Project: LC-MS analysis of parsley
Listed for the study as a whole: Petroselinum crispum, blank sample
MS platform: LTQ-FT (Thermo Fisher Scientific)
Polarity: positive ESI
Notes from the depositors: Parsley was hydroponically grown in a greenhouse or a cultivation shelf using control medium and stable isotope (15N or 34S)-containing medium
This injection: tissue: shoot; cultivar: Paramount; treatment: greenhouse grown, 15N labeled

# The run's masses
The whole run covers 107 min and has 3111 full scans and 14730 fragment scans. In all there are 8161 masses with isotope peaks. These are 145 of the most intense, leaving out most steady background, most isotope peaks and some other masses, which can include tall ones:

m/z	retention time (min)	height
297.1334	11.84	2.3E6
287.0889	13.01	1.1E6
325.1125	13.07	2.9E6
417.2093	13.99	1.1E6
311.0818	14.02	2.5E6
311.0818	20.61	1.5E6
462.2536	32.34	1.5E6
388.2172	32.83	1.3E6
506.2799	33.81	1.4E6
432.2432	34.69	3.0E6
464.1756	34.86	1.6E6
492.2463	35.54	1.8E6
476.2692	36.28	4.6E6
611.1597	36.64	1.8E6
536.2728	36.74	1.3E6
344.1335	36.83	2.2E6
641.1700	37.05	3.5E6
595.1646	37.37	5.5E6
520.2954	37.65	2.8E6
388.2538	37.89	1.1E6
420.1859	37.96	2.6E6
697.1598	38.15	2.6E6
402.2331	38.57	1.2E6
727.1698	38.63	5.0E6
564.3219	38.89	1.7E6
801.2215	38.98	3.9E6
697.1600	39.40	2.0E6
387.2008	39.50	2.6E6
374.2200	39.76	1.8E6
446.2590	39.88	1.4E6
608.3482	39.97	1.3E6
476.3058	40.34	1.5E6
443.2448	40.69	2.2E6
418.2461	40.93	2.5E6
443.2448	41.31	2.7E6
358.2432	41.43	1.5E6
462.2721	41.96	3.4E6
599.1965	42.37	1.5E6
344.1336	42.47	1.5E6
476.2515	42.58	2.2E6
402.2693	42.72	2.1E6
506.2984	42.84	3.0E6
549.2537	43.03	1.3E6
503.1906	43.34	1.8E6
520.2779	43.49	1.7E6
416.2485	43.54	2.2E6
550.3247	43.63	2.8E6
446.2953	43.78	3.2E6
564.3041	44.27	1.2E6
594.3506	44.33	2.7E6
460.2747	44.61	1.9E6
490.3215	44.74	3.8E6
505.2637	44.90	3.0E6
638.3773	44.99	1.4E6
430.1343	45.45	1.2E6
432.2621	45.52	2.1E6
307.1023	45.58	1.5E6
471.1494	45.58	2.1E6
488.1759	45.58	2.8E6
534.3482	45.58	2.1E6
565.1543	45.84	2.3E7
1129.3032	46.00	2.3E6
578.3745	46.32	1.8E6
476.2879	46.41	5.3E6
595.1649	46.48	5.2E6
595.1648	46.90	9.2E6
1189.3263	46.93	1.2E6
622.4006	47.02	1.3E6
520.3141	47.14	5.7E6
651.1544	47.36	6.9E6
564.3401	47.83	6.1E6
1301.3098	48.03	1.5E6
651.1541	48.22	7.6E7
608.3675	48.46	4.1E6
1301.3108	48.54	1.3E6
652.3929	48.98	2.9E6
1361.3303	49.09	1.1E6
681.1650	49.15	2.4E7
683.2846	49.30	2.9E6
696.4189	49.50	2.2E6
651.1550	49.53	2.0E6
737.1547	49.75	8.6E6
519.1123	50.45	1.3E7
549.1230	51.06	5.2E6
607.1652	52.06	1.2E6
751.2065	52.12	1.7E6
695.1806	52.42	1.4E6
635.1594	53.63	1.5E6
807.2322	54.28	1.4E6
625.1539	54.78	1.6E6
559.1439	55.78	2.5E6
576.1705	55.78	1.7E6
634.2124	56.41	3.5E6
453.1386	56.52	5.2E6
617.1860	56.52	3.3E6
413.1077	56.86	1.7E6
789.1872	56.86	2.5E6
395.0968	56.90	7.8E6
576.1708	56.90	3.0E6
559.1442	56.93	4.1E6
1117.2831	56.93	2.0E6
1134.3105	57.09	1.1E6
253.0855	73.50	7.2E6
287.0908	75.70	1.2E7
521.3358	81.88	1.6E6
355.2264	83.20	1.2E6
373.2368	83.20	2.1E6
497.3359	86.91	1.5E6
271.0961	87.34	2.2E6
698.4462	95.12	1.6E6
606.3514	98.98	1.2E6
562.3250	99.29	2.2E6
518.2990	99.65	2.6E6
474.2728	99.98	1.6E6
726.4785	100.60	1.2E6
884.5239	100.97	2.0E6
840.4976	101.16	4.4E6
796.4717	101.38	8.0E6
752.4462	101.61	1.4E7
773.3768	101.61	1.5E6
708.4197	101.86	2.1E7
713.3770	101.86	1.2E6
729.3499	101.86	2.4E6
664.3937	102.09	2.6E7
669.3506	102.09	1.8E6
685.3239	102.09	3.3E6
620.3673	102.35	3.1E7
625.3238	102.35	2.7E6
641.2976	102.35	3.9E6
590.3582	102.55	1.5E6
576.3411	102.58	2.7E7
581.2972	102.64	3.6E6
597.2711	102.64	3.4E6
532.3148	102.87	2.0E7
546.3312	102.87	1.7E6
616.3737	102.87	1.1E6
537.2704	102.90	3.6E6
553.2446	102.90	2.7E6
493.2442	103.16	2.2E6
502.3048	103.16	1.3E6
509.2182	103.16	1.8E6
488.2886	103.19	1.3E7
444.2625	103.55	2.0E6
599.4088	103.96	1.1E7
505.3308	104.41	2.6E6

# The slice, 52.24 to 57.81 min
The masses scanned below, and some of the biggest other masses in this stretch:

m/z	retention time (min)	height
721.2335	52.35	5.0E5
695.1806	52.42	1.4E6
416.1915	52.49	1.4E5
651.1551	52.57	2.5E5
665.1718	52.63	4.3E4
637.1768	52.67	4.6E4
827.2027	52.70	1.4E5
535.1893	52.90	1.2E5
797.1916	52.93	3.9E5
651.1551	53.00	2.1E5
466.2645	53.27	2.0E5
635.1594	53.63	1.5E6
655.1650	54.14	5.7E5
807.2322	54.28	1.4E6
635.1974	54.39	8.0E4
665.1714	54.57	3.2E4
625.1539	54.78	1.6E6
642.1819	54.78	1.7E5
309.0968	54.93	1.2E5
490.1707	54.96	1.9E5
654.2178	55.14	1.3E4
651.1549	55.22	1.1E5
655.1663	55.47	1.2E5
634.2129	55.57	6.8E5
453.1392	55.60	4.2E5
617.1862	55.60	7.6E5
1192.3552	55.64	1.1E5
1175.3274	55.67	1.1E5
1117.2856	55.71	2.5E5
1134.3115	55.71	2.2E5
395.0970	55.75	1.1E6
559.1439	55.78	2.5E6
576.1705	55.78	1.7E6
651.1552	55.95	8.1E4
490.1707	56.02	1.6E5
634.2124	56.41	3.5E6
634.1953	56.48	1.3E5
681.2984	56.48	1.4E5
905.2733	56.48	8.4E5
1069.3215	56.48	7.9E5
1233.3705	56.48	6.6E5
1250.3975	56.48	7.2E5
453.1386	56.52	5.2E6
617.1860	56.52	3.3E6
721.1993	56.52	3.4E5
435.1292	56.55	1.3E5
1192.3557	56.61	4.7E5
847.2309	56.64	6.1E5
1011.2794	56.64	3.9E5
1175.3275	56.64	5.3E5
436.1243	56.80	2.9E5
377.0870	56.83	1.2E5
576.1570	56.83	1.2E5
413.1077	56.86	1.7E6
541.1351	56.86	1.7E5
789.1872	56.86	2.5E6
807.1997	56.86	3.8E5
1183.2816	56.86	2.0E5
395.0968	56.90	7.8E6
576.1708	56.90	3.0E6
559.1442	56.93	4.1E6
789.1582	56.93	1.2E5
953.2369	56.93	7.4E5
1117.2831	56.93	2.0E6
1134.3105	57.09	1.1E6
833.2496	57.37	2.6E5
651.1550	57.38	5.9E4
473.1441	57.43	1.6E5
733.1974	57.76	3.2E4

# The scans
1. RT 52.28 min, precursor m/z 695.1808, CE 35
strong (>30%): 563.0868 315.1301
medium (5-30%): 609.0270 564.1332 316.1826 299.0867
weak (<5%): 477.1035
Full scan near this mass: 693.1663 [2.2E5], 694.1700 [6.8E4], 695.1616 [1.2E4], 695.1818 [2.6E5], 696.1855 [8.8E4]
Ion C31H35O18+; neutral C31H34O18, RDBE 15; structure open.
Peaks: 563.0868 C21H23O18+; 477.1035 C22H21O12+; 316.1826 C23H24O+•; 315.1301 C11H23O10+

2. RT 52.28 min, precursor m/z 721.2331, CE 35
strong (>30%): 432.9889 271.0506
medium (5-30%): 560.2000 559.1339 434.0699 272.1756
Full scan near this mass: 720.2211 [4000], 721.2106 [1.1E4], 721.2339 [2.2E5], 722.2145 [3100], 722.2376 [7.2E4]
Tentative formulas, best first: C28H42N4O16P+, score 0.17. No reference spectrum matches.

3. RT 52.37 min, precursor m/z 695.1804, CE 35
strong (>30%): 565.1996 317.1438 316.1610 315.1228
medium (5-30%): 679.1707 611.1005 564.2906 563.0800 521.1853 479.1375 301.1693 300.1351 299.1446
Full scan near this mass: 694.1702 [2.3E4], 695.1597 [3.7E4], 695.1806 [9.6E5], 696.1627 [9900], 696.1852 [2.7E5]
Tentative formulas, best first: C25H36N4O17P+, score 0.11. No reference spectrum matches.

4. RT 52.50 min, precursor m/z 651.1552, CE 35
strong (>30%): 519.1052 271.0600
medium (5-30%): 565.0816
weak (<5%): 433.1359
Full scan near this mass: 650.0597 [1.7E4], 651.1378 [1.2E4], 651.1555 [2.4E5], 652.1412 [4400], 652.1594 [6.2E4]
C29H31O17+; most likely C29H30O17 as [M+H]+. No structure assigned. Estimated probability 0.72.
Peaks: 565.0816 C24H21O16+; 433.1359 C18H25O12+; 271.0600 C15H11O5+

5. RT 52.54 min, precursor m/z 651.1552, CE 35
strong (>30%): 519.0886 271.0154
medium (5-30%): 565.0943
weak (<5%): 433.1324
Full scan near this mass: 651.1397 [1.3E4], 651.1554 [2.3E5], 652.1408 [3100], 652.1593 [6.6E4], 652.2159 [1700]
Ion formula C29H31O17+; adduct and structure open. This scan alone may not settle the call.

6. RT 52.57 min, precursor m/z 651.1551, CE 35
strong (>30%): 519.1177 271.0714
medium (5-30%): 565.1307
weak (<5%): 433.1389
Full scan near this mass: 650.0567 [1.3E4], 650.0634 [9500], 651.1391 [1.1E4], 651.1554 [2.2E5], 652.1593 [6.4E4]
Ion formula C29H31O17+; adduct and structure open. This scan alone may not settle the call. Some main peaks are unassigned, so the spectrum may be mixed.

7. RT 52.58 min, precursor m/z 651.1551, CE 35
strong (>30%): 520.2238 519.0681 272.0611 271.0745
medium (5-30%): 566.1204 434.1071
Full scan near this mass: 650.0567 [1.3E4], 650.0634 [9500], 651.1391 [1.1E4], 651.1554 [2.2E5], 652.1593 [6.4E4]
Ion formula C29H31O17+; adduct and structure open. This scan alone may not settle the call. Estimated probability 0.98.
Peaks: 271.0745 C19H11O2+

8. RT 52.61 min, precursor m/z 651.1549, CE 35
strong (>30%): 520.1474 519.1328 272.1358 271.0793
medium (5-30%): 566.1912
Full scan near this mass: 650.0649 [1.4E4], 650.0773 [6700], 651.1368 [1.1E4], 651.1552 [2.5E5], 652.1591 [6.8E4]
Ion formula C29H31O17+; adduct and structure open. This scan alone may not settle the call.

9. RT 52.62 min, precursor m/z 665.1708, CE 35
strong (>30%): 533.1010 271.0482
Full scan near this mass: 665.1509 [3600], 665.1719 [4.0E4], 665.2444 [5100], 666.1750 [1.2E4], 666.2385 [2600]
Tentative formulas, best first: C22H39N2O17P2+, score 0.25. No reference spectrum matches.

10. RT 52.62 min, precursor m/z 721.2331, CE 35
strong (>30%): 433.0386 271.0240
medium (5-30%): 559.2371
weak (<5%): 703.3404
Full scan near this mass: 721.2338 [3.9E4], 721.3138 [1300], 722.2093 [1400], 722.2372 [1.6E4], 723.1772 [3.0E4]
C34H41O17+ fits the precursor's mass; [M+H]+ of C34H40O17. Structure not assigned.
Peaks: 433.0386 C19H13O12+

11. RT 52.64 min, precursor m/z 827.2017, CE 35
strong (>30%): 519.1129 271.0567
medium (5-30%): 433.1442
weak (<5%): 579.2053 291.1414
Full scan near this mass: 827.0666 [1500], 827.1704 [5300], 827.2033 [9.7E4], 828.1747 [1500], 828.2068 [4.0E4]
Best ion formula, uncertain: C39H39O20+. Estimated probability 0.55.
Peaks: 519.1129 C24H23O13+; 433.1442 C29H21O4+

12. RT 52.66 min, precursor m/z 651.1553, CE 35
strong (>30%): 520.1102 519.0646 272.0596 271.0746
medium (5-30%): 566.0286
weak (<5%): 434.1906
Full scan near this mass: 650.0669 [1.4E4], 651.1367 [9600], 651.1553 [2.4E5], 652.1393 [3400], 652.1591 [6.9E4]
Ion formula C29H31O17+; adduct and structure open. This scan alone may not settle the call.

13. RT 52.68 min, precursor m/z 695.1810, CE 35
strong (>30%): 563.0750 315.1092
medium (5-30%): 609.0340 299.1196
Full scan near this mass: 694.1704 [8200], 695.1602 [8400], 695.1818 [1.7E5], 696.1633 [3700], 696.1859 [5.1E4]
Tentative formulas, best first: C25H36N4O17P+, score 0.10. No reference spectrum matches.

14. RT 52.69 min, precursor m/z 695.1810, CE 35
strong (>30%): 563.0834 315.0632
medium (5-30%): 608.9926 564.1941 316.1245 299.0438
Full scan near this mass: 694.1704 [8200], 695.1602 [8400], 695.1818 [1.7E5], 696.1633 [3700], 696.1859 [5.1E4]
Tentative formulas, best first: C25H36N4O17P+, score 0.10. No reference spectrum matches.

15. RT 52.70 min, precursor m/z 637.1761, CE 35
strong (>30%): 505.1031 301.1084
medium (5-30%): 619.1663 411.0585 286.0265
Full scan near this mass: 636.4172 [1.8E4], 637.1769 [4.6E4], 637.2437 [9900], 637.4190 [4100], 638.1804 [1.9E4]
Best ion formula, uncertain: C29H33O16+. Estimated probability 0.63.
Peaks: 619.1663 C29H31O15+; 301.1084 C17H17O5+

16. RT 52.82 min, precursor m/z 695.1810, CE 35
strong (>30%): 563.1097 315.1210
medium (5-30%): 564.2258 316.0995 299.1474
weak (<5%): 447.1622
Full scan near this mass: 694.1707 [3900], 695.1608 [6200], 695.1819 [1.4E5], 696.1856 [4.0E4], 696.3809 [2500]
Tentative formulas, best first: C25H36N4O17P+, score 0.12. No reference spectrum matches.

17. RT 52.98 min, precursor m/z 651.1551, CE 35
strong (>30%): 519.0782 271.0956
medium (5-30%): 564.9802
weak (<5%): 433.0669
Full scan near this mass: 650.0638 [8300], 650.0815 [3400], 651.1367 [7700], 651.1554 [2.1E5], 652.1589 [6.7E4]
Ion C29H31O17+; neutral C29H30O17, RDBE 15; structure open.
Peaks: 519.0782 C23H19O14+; 271.0956 C16H15O4+

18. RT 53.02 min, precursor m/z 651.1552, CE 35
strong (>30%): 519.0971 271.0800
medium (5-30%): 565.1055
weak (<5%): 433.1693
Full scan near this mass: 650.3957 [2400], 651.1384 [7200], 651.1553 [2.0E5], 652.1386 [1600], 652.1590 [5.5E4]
Tentative formulas, best first: C33H33O10P2+, score 0.28. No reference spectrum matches.

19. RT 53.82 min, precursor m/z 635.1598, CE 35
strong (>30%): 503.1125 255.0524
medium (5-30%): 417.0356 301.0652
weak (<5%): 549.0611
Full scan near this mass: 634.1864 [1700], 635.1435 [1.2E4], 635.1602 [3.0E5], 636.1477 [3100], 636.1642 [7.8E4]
Best ion formula, uncertain: C27H32NaO16+. This scan alone may not settle the call.

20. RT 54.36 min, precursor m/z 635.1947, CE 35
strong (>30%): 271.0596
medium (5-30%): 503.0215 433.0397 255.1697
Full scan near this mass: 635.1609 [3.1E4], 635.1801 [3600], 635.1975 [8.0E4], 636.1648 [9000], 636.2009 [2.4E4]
Best ion formula, uncertain: C28H36NaO15+. This scan alone may not settle the call. Estimated probability 0.77.
Peaks: 433.0397 C17H14NaO12+; 271.0596 C15H11O5+

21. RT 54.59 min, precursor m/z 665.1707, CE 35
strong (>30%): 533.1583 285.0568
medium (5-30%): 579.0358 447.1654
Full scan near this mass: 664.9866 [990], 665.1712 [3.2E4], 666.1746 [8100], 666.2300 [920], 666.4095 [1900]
No confident formula. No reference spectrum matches.

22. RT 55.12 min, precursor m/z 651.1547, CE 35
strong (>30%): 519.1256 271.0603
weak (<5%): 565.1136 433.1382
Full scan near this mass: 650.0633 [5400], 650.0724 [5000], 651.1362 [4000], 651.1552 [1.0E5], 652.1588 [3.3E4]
Ion formula C29H31O17+; adduct and structure open. This scan alone may not settle the call. Estimated probability 0.98.
Peaks: 271.0603 C15H11O5+

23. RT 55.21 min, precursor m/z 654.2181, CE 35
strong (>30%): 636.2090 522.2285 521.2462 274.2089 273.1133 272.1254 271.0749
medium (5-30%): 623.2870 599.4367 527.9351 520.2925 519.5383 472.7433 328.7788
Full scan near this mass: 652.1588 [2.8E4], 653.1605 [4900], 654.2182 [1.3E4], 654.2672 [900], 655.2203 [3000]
Neutral losses: H2O to 636.2090. Tentative formulas, best first: C30H36F3N3O8P+, score 0.50. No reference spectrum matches.

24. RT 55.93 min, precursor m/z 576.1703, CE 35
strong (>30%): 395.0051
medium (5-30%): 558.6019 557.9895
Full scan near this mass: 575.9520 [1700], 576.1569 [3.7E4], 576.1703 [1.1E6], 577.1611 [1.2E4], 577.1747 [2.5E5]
No confident formula. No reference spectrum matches.

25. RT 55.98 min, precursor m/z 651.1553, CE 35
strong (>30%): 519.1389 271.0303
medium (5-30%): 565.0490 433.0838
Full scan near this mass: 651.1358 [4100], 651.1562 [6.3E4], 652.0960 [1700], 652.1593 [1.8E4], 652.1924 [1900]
Tentative formulas, best first: C21H37N2O17P2+, score 0.23. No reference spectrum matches.

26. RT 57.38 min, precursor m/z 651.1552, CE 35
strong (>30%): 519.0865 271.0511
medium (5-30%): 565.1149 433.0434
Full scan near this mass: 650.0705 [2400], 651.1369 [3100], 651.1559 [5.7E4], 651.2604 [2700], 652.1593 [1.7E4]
Ion formula C29H31O17+; adduct and structure open. This scan alone may not settle the call. Some main peaks are unassigned, so the spectrum may be mixed.

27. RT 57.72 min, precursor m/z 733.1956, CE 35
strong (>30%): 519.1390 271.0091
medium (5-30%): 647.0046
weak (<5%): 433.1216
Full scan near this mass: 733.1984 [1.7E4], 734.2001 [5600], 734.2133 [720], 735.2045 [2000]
Best ion formula, uncertain: C32H38NaO18+. Estimated probability 0.65.
Peaks: 271.0091 C10H7O9+
Possible structures for C32H38O18 [M+Na]+ (probability): CC1OC(Oc2cc(O)c3c(=O)c(OC4OC(C)C(O)C(O)C4OC4OCC(O)C(O)C4O)c(-c4ccc(O)cc4)oc3c2)C(O)C(O)C1O, p=0.08; COc1ccc(-c2coc3cc(OC4OC(COC5OCC(O)(COC6OCC(O)(CO)C6O)C5O)C(O)C(O)C4O)cc(O)c3c2=O)cc1, p=0.04; other, p=0.88

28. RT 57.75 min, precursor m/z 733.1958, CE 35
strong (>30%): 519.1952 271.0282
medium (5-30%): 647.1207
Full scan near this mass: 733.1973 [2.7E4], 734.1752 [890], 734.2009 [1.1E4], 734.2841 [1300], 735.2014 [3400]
Tentative formulas, best first: C33H34N4NaO14+, score 0.12. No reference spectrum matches.

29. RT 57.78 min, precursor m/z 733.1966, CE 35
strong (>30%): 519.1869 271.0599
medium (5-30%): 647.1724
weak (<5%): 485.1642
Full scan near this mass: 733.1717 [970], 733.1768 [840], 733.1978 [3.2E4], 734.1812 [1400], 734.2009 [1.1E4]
Tentative formulas, best first: C32H38NaO18+, score 0.37. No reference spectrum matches.

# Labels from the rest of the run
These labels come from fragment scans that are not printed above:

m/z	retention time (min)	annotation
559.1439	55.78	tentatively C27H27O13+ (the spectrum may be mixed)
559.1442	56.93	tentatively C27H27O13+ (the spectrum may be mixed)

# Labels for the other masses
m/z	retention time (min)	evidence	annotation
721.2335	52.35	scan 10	probably C34H40O17 [M+H]+
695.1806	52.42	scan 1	C31H35O18+
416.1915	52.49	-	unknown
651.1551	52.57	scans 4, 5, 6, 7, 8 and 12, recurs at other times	probably C29H30O17 [M+H]+ (perhaps background, or a peak's tail)
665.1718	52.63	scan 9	unknown
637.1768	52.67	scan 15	tentatively C29H33O16+
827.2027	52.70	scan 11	tentatively C39H39O20+
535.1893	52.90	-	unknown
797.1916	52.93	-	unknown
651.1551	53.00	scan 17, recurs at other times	C29H31O17+ (perhaps background, or a peak's tail)
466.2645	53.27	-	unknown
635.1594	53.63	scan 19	tentatively C27H32NaO16+
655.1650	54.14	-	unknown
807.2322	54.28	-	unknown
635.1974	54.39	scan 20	tentatively C28H36NaO15+
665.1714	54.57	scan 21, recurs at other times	unknown (perhaps background, or a peak's tail)
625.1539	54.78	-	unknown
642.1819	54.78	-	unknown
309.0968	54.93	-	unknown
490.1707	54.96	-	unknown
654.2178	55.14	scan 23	unknown
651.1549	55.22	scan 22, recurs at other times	probably C29H31O17+ (perhaps background, or a peak's tail)
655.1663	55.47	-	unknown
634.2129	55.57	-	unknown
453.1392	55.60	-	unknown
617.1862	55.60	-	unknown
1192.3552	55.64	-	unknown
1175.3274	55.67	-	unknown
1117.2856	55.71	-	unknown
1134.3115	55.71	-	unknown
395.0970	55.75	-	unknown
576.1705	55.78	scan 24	unknown
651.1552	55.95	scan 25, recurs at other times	unknown (perhaps background, or a peak's tail)
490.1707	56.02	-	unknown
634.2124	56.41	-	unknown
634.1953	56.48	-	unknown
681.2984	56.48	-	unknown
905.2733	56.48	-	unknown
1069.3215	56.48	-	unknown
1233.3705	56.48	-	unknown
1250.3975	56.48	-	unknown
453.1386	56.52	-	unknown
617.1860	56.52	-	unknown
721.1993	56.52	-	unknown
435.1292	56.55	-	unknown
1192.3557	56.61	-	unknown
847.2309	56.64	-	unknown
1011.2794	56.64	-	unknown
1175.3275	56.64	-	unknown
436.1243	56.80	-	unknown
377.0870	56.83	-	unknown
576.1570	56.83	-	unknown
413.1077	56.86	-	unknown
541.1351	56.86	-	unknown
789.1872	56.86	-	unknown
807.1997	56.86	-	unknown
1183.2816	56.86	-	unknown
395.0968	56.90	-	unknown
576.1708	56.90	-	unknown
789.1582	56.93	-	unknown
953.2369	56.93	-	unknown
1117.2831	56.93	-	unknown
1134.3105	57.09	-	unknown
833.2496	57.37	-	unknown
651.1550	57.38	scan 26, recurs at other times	probably C29H31O17+ (the spectrum may be mixed) (perhaps background, or a peak's tail)
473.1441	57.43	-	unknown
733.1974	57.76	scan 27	tentatively C32H38NaO18+